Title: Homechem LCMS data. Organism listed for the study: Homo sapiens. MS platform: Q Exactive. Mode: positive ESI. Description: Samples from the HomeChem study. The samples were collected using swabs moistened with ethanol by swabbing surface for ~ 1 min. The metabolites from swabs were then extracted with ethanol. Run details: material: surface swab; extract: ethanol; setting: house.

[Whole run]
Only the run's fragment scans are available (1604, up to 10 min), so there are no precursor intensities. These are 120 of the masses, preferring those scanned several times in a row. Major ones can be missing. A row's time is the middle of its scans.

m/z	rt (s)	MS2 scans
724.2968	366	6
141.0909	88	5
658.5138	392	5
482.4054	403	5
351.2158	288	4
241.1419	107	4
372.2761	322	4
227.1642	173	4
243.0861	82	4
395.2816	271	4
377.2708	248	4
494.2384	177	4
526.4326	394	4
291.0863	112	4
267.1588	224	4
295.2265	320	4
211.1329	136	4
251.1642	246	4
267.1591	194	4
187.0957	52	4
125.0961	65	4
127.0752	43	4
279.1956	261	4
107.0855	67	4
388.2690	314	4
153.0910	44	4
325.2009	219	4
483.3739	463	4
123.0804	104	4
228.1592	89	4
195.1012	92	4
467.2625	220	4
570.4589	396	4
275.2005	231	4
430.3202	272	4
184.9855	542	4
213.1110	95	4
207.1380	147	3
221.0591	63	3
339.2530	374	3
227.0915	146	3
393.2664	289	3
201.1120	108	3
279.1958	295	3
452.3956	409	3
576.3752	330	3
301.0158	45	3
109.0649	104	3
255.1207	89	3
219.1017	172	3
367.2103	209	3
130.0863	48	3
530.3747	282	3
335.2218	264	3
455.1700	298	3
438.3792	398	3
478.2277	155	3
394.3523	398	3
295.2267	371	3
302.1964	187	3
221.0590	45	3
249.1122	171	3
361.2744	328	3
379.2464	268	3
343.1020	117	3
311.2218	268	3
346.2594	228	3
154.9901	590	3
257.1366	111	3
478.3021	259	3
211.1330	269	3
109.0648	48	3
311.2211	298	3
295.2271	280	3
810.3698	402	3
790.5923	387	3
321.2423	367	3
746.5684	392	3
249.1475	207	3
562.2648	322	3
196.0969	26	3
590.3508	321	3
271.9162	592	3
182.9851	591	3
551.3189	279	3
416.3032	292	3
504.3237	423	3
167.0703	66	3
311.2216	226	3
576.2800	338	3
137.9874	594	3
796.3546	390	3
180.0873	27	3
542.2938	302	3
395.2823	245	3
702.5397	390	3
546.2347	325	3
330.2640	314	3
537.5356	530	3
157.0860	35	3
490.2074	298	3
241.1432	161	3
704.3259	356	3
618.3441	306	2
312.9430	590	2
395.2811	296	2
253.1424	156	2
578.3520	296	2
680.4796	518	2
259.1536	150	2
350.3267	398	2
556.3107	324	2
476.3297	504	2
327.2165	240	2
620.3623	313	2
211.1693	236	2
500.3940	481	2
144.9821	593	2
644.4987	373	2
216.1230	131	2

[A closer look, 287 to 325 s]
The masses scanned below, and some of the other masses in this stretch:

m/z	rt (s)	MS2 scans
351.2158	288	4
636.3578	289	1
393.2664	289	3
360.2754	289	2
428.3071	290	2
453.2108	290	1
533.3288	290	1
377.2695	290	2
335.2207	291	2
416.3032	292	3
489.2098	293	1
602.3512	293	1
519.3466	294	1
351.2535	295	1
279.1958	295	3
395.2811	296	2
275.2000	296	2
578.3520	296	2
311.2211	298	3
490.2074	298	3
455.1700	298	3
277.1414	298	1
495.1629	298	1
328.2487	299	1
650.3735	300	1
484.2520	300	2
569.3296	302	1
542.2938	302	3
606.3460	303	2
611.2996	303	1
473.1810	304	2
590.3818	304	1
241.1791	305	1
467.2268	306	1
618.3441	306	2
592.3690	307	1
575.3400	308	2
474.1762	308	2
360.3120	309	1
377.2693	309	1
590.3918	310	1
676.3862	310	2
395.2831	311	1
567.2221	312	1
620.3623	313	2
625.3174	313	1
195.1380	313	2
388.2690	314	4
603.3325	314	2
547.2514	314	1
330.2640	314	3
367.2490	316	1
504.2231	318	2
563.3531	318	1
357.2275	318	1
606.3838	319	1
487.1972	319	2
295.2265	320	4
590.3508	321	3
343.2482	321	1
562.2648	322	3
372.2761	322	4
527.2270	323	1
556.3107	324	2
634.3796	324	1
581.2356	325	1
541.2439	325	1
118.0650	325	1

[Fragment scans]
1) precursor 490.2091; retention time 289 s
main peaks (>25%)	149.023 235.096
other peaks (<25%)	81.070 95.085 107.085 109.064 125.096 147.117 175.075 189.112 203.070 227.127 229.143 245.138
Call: By mass alone: 147.117 C11H15+, 107.085 C8H11+, 95.085 C7H11+, 81.070 C6H9+. Ranked ion formulas (unconfirmed): C25H32NO9+, score 0.22.

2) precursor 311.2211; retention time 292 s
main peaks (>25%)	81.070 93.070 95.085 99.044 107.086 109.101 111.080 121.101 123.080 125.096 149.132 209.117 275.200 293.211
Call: [M+H]+ of C18H30O4; best candidate, uncertain: Sterebin A, CC(=O)C=CC1C(C)(O)C(O)C(O)C2C(C)(C)CCCC21C.
Peak formulas, by exact mass: 81.070: C6H9+ | 93.070: C7H9+ | 95.085: C7H11+ | 99.044: C5H7O2+ | 107.086: C8H11+ | 109.101: C8H13+ | 111.080: C7H11O+ | 149.132: C11H17+ | 209.117: C12H17O3+ | 275.200: C18H27O2+ (loss of 2 H2O) | 293.211: C18H29O3+ (loss of H2O)
Structure candidates for C18H30O4 [M+H]+, most likely first: Sterebin A, CC(=O)C=CC1C(C)(O)C(O)C(O)C2C(C)(C)CCCC21C 0.52 | something else 0.48

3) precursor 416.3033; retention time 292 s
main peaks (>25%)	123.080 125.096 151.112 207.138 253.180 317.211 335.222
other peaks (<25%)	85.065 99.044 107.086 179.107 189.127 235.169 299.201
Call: By mass alone: 151.112 C10H15O+, 107.086 C8H11+, 99.044 C5H7O2+, 85.065 C5H9O+.

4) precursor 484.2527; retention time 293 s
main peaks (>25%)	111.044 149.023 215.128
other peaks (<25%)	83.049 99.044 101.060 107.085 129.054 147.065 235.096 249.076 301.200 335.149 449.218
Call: Best ion formula, uncertain: C24H38NO9+.
Peak formulas, by exact mass: 83.049: C5H7O+ | 99.044: C5H7O2+ | 101.060: C5H9O2+ | 107.085: C8H11+ | 111.044: C6H7O2+ | 129.054: C6H9O3+ | 147.065: C6H11O4+ | 149.023: C8H5O3+ | 215.128: C11H19O4+ | 235.096: C13H15O4+ | 249.076: C13H13O5+ | 301.200: C16H29O5+ | 335.149: C18H23O6+ | 449.218: C24H33O8+ (loss of H2O + NH3)

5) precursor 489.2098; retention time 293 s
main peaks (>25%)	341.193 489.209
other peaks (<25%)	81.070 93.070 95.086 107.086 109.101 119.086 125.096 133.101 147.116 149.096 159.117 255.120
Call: Likely formula C24H34O9 ([M+Na]+, ion C24H34NaO9+).
Peak formulas, by exact mass: 81.070: C6H9+ | 93.070: C7H9+ | 95.086: C7H11+ | 107.086: C8H11+ | 109.101: C8H13+ | 119.086: C9H11+ | 147.116: C11H15+ | 149.096: C10H13O+ | 159.117: C12H15+ | 255.120: C11H20NaO5+ | 341.193: C16H30NaO6+ | 489.209: precursor

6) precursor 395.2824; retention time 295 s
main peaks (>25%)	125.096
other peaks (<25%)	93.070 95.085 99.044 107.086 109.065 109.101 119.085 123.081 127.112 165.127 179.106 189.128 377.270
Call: By mass alone: 165.127 C11H17O+, 127.112 C8H15O+, 119.085 C9H11+, 109.101 C8H13+, 109.065 C7H9O+, 107.086 C8H11+, 99.044 C5H7O2+, 95.085 C7H11+, 93.070 C7H9+. Ranked ion formulas (unconfirmed): C20H43O5S+, score 0.22; C22H40N2O2P+, score 0.10.

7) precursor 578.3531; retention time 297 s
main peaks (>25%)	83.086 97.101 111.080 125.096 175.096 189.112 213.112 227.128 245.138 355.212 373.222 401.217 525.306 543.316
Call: Best ion formula, uncertain: C28H52NO11+.
Peak formulas, by exact mass: 83.086: C6H11+ | 97.101: C7H13+ | 111.080: C7H11O+ | 175.096: C8H15O4+ | 189.112: C9H17O4+ | 213.112: C11H17O4+ | 227.128: C12H19O4+ | 245.138: C12H21O5+ | 355.212: C19H31O6+ | 373.222: C19H33O7+ | 401.217: C20H33O8+ | 525.306: C28H45O9+ (loss of 2 H2O + NH3) | 543.316: C28H47O10+ (loss of H2O + NH3)

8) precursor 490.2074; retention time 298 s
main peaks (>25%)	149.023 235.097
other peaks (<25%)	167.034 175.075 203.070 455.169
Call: Ranked ion formulas (unconfirmed): C25H32NO9+, score 0.89; C26H36NO4S2+, score 0.10. The first would be C25H28O9 as [M+NH4]+. Under C25H32NO9+: assigned product ions: 455.169 C25H27O8+, 235.097 C13H15O4+, 203.070 C12H11O3+, 175.075 C11H11O2+, 167.034 C8H7O4+, 149.023 C8H5O3+.

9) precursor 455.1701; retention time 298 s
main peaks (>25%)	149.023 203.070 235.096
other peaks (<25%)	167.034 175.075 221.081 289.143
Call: Best ion formula, uncertain: C25H27O8+. This scan alone may not settle the call.
Peak formulas, by exact mass: 149.023: C8H5O3+ | 167.034: C8H7O4+ | 175.075: C11H11O2+ | 203.070: C12H11O3+ | 221.081: C12H13O4+ | 235.096: C13H15O4+ | 289.143: C17H21O4+

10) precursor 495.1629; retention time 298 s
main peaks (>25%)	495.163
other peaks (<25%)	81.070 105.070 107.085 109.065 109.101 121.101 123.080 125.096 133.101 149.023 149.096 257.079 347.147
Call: Best ion formula, uncertain: C25H28NaO9+.
Peak formulas, by exact mass: 81.070: C6H9+ | 105.070: C8H9+ | 107.085: C8H11+ | 109.065: C7H9O+ | 109.101: C8H13+ | 149.023: C8H5O3+ | 149.096: C10H13O+ | 257.079: C13H14NaO4+ | 347.147: C17H24NaO6+ | 495.163: precursor

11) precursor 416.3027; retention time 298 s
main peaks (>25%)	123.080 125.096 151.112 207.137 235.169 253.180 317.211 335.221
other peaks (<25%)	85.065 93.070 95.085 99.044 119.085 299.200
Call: By mass alone: 151.112 C10H15O+, 119.085 C9H11+, 99.044 C5H7O2+, 95.085 C7H11+, 93.070 C7H9+, 85.065 C5H9O+.

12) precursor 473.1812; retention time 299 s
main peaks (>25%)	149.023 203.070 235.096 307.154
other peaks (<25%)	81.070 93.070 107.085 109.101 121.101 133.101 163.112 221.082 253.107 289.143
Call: Ranked ion formulas (unconfirmed): C25H29O9+, score 0.83. Under C25H29O9+: assigned product ions: 307.154 C17H23O5+, 289.143 C17H21O4+, 253.107 C13H17O5+, 235.096 C13H15O4+, 221.082 C12H13O4+, 203.070 C12H11O3+, 163.112 C11H15O+, 149.023 C8H5O3+, 109.101 C8H13+, 107.085 C8H11+, 93.070 C7H9+, 81.070 C6H9+.

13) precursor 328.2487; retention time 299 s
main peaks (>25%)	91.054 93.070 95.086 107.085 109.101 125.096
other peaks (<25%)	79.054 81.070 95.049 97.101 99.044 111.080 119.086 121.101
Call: Likely formula C18H30O4 ([M+NH4]+, ion C18H34NO4+).
Peak formulas, by exact mass: 79.054: C6H7+ | 81.070: C6H9+ | 91.054: C7H7+ | 93.070: C7H9+ | 95.049: C6H7O+ | 95.086: C7H11+ | 97.101: C7H13+ | 99.044: C5H7O2+ | 107.085: C8H11+ | 109.101: C8H13+ | 111.080: C7H11O+ | 119.086: C9H11+

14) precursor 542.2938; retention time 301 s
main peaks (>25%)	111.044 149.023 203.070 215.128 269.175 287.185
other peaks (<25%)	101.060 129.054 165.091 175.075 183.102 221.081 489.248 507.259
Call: By mass alone: 165.091 C10H13O2+, 129.054 C6H9O3+, 111.044 C6H7O2+, 101.060 C5H9O2+. Ranked ion formulas (unconfirmed): C27H44NO10+, score 0.24.

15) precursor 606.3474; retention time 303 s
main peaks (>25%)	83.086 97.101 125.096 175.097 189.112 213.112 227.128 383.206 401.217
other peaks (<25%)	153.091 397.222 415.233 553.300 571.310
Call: Best ion formula, uncertain: C29H52NO12+.
Peak formulas, by exact mass: 83.086: C6H11+ | 97.101: C7H13+ | 153.091: C9H13O2+ | 175.097: C8H15O4+ | 189.112: C9H17O4+ | 213.112: C11H17O4+ | 227.128: C12H19O4+ | 383.206: C20H31O7+ | 397.222: C21H33O7+ | 401.217: C20H33O8+ | 415.233: C21H35O8+ | 553.300: C29H45O10+ (loss of 2 H2O + NH3) | 571.310: C29H47O11+ (loss of H2O + NH3)

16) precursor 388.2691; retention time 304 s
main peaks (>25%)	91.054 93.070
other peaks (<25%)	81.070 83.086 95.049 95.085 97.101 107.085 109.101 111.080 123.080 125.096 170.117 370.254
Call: Best ion formula, uncertain: C20H38NO6+. This scan alone may not settle the call.
Peak formulas, by exact mass: 81.070: C6H9+ | 83.086: C6H11+ | 91.054: C7H7+ | 93.070: C7H9+ | 95.049: C6H7O+ | 95.085: C7H11+ | 97.101: C7H13+ | 107.085: C8H11+ | 109.101: C8H13+ | 111.080: C7H11O+ | 170.117: C9H16NO2+

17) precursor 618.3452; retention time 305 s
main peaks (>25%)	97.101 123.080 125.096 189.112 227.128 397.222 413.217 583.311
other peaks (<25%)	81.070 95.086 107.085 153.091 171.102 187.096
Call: By mass alone: 171.102 C9H15O3+, 107.085 C8H11+, 97.101 C7H13+, 95.086 C7H11+, 81.070 C6H9+.

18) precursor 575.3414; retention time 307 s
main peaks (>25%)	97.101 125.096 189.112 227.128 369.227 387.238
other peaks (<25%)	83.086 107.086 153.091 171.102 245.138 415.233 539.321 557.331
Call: Best ion formula, uncertain: C29H51O11+.
Peak formulas, by exact mass: 83.086: C6H11+ | 97.101: C7H13+ | 107.086: C8H11+ | 153.091: C9H13O2+ | 171.102: C9H15O3+ | 189.112: C9H17O4+ | 227.128: C12H19O4+ | 245.138: C12H21O5+ | 369.227: C20H33O6+ | 387.238: C20H35O7+ | 415.233: C21H35O8+ | 539.321: C29H47O9+ (loss of 2 H2O) | 557.331: C29H49O10+ (loss of H2O)

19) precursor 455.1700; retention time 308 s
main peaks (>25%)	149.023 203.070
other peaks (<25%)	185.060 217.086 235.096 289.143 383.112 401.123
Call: Likely formula C25H26O8 ([M+H]+, ion C25H27O8+).
Peak formulas, by exact mass: 149.023: C8H5O3+ | 185.060: C12H9O2+ | 203.070: C12H11O3+ | 217.086: C13H13O3+ | 235.096: C13H15O4+ | 289.143: C17H21O4+ | 383.112: C21H19O7+ (loss of C4H8O) | 401.123: C21H21O8+ (loss of C4H6)
Structure candidates for C25H26O8 [M+H]+, most likely first: O=C1OCCCCCOC(=O)c2ccc(cc2)C(=O)OCCCCOC(=O)c2ccc1cc2 (in silico) 0.16 | something else 0.84

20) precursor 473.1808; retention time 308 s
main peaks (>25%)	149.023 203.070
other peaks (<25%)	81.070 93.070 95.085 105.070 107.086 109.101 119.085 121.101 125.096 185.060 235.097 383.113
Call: Best ion formula, uncertain: C25H29O9+. Another ion of the same compound would help confirm this.
Peak formulas, by exact mass: 81.070: C6H9+ | 93.070: C7H9+ | 95.085: C7H11+ | 105.070: C8H9+ | 107.086: C8H11+ | 109.101: C8H13+ | 119.085: C9H11+ | 149.023: C8H5O3+ | 185.060: C12H9O2+ | 203.070: C12H11O3+ | 235.097: C13H15O4+ | 383.113: C21H19O7+ (loss of C4H10O2)

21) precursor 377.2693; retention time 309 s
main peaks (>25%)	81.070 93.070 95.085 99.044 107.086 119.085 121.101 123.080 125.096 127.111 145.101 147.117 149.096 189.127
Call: Level 3: related to the [M+H-2H2O]+ ion of a known compound, CC1CCC2(CO)C(C(=O)O)=CCCC2C1(C)CCC(CO)CCO, with +C3H6O (+58.0419 Da). That gives C23H37O4+. The link is tentative.
Peak formulas, by exact mass: 81.070: C6H9+ | 93.070: C7H9+ | 95.085: C7H11+ | 107.086: C8H11+ | 119.085: C9H11+ | 127.111: C8H15O+ | 145.101: C11H13+ | 147.117: C11H15+ | 149.096: C10H13O+ | 189.127: C13H17O+

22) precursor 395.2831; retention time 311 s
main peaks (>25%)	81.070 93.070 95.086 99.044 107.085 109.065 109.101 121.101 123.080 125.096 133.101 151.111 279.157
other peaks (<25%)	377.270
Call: By mass alone: 151.111 C10H15O+, 109.101 C8H13+, 109.065 C7H9O+, 107.085 C8H11+, 99.044 C5H7O2+, 95.086 C7H11+, 93.070 C7H9+, 81.070 C6H9+. Ranked ion formulas (unconfirmed): C20H43O5S+, score 0.11.

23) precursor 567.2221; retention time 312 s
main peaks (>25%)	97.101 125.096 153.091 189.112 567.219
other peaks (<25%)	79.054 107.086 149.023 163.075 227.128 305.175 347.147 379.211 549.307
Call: Likely formula C29H36O10 ([M+Na]+, ion C29H36NaO10+). Another ion of the same compound would help confirm this.
Peak formulas, by exact mass: 79.054: C6H7+ | 97.101: C7H13+ | 107.086: C8H11+ | 149.023: C8H5O3+ | 153.091: C9H13O2+ | 163.075: C10H11O2+ | 189.112: C9H17O4+ | 227.128: C12H19O4+ | 305.175: C18H25O4+ | 379.211: C21H31O6+ | 567.219: precursor

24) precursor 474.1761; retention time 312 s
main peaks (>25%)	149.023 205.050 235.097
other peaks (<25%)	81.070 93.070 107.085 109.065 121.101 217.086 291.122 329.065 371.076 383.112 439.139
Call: Best ion formula, uncertain: C24H28NO9+.
Peak formulas, by exact mass: 81.070: C6H9+ | 93.070: C7H9+ | 107.085: C8H11+ | 109.065: C7H9O+ | 149.023: C8H5O3+ | 205.050: C11H9O4+ | 217.086: C13H13O3+ | 235.097: C13H15O4+ | 291.122: C16H19O5+ | 329.065: C17H13O7+ | 371.076: C19H15O8+ | 383.112: C21H19O7+ (loss of C3H9NO2) | 439.139: C24H23O8+ (loss of H2O + NH3)

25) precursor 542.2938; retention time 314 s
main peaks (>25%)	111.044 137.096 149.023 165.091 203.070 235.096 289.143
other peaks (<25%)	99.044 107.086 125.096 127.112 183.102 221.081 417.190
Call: Best ion formula, uncertain: C25H45NNaO10+. Another ion of the same compound would help confirm this.
Peak formulas, by exact mass: 99.044: C5H7O2+ | 107.086: C8H11+ | 111.044: C6H7O2+ | 127.112: C8H15O+ | 137.096: C9H13O+ | 149.023: C8H5O3+ | 165.091: C10H13O2+ | 183.102: C10H15O3+ | 203.070: C12H11O3+ | 221.081: C12H13O4+ | 235.096: C13H15O4+ | 289.143: C17H21O4+

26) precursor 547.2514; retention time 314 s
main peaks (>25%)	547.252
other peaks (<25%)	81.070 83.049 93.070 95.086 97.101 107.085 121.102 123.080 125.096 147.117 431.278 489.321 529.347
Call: By mass alone: 147.117 C11H15+, 107.085 C8H11+, 97.101 C7H13+, 95.086 C7H11+, 93.070 C7H9+, 83.049 C5H7O+, 81.070 C6H9+. Ranked ion formulas (unconfirmed): C22H44O13P+, score 0.17. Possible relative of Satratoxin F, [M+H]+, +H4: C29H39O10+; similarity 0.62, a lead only.

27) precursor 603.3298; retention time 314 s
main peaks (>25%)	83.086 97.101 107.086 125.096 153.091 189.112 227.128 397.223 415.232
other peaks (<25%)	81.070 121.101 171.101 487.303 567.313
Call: By mass alone: 107.086 C8H11+, 97.101 C7H13+, 83.086 C6H11+, 81.070 C6H9+.

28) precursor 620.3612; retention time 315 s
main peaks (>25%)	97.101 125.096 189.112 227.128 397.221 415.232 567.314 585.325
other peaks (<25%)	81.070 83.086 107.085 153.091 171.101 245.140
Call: Best ion formula, uncertain: C30H54NO12+.
Peak formulas, by exact mass: 81.070: C6H9+ | 83.086: C6H11+ | 97.101: C7H13+ | 107.085: C8H11+ | 153.091: C9H13O2+ | 171.101: C9H15O3+ | 189.112: C9H17O4+ | 227.128: C12H19O4+ | 397.221: C21H33O7+ | 415.232: C21H35O8+ | 567.314: C30H47O10+ (loss of 2 H2O + NH3) | 585.325: C30H49O11+ (loss of H2O + NH3)

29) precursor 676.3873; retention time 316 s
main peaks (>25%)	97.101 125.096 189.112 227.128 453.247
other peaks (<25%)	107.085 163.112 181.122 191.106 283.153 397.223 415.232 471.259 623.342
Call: By mass alone: 163.112 C11H15O+, 107.085 C8H11+, 97.101 C7H13+. Ranked ion formulas (unconfirmed): C33H58NO13+, score 0.14.

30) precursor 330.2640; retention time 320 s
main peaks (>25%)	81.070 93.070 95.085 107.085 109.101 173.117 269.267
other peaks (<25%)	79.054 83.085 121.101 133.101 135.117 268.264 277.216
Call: Likely formula C18H32O4 ([M+NH4]+, ion C18H36NO4+).
Peak formulas, by exact mass: 79.054: C6H7+ | 81.070: C6H9+ | 83.085: C6H11+ | 93.070: C7H9+ | 95.085: C7H11+ | 107.085: C8H11+ | 109.101: C8H13+ | 135.117: C10H15+ | 173.117: C9H17O3+ | 268.264: C17H34NO+ (loss of CH2O3) | 277.216: C18H29O2+ (loss of 2 H2O + NH3)

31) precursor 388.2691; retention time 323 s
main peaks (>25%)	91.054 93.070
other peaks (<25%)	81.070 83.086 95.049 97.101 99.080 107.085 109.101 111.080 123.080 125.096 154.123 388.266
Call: Best ion formula, uncertain: C20H38NO6+.
Peak formulas, by exact mass: 81.070: C6H9+ | 83.086: C6H11+ | 91.054: C7H7+ | 93.070: C7H9+ | 95.049: C6H7O+ | 97.101: C7H13+ | 99.080: C6H11O+ | 107.085: C8H11+ | 109.101: C8H13+ | 111.080: C7H11O+ | 154.123: C9H16NO+ | 388.266: precursor

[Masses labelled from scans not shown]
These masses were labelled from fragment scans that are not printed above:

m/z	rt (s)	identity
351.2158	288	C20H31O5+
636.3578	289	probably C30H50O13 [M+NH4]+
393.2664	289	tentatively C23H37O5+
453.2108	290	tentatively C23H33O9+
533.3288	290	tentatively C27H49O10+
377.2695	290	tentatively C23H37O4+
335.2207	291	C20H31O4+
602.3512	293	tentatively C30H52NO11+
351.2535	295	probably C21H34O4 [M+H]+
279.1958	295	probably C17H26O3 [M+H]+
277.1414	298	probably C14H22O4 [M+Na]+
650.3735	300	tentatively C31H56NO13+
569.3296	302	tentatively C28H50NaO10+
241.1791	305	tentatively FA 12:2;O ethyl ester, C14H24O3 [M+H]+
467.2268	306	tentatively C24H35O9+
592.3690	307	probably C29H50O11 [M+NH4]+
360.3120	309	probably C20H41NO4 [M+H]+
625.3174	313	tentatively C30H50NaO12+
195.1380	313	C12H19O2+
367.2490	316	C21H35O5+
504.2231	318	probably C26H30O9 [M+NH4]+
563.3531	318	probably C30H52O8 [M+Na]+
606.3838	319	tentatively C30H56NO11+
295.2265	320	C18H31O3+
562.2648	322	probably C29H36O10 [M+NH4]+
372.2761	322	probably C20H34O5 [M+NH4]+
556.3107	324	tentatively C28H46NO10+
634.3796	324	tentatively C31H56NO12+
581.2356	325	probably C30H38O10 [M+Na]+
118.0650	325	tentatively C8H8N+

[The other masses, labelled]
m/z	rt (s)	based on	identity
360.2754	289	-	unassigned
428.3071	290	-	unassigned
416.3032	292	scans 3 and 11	unassigned
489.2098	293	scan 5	probably C24H34O9 [M+Na]+
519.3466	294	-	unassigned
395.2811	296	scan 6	unassigned
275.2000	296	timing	probably [M+H-2H2O]+ of the molecule that gives 311.2211 (tentatively Sterebin A)
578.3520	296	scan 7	tentatively C28H52NO11+
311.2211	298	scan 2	tentatively Sterebin A, C18H30O4 [M+H]+
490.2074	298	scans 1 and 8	unassigned
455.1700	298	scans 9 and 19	probably C25H26O8 [M+H]+
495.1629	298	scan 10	tentatively C25H28NaO9+
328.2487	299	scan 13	probably C18H30O4 [M+NH4]+
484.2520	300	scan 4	tentatively C24H38NO9+
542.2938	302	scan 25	tentatively C25H45NNaO10+
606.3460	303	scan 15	tentatively C29H52NO12+
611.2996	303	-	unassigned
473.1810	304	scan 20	tentatively C25H29O9+
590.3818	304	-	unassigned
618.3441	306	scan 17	unassigned
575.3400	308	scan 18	tentatively C29H51O11+
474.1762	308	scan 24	tentatively C24H28NO9+
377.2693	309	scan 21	C23H37O4+
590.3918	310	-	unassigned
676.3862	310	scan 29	unassigned
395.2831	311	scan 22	unassigned
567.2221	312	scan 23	probably C29H36O10 [M+Na]+
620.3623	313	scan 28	tentatively C30H54NO12+
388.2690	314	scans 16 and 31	tentatively C20H38NO6+
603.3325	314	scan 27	unassigned
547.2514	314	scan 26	unassigned
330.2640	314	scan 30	probably C18H32O4 [M+NH4]+
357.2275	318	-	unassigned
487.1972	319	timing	probably [M+H]+ of the molecule that gives 504.2231 (C26H30O9)
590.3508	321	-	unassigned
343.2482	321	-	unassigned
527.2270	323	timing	probably [M+H-H2O]+ of the molecule that gives 562.2648 (C29H36O10)
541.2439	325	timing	probably [M+H-H2O]+ of the molecule that gives 581.2356 (C30H38O10)

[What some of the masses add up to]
- At 298 s, 2 masses probably come from one molecule, tentatively Sterebin A (C18H30O4): 311.2211 [M+H]+ and 275.2000 [M+H-2H2O]+.
- At 318 s, 2 masses probably come from one molecule, C26H30O9: 504.2231 [M+NH4]+ and 487.1972 [M+H]+.
- At 322 s, 2 masses probably come from one molecule, C29H36O10: 562.2648 [M+NH4]+ and 527.2270 [M+H-H2O]+.
- At 325 s, 2 masses probably come from one molecule, C30H38O10: 581.2356 [M+Na]+ and 541.2439 [M+H-H2O]+.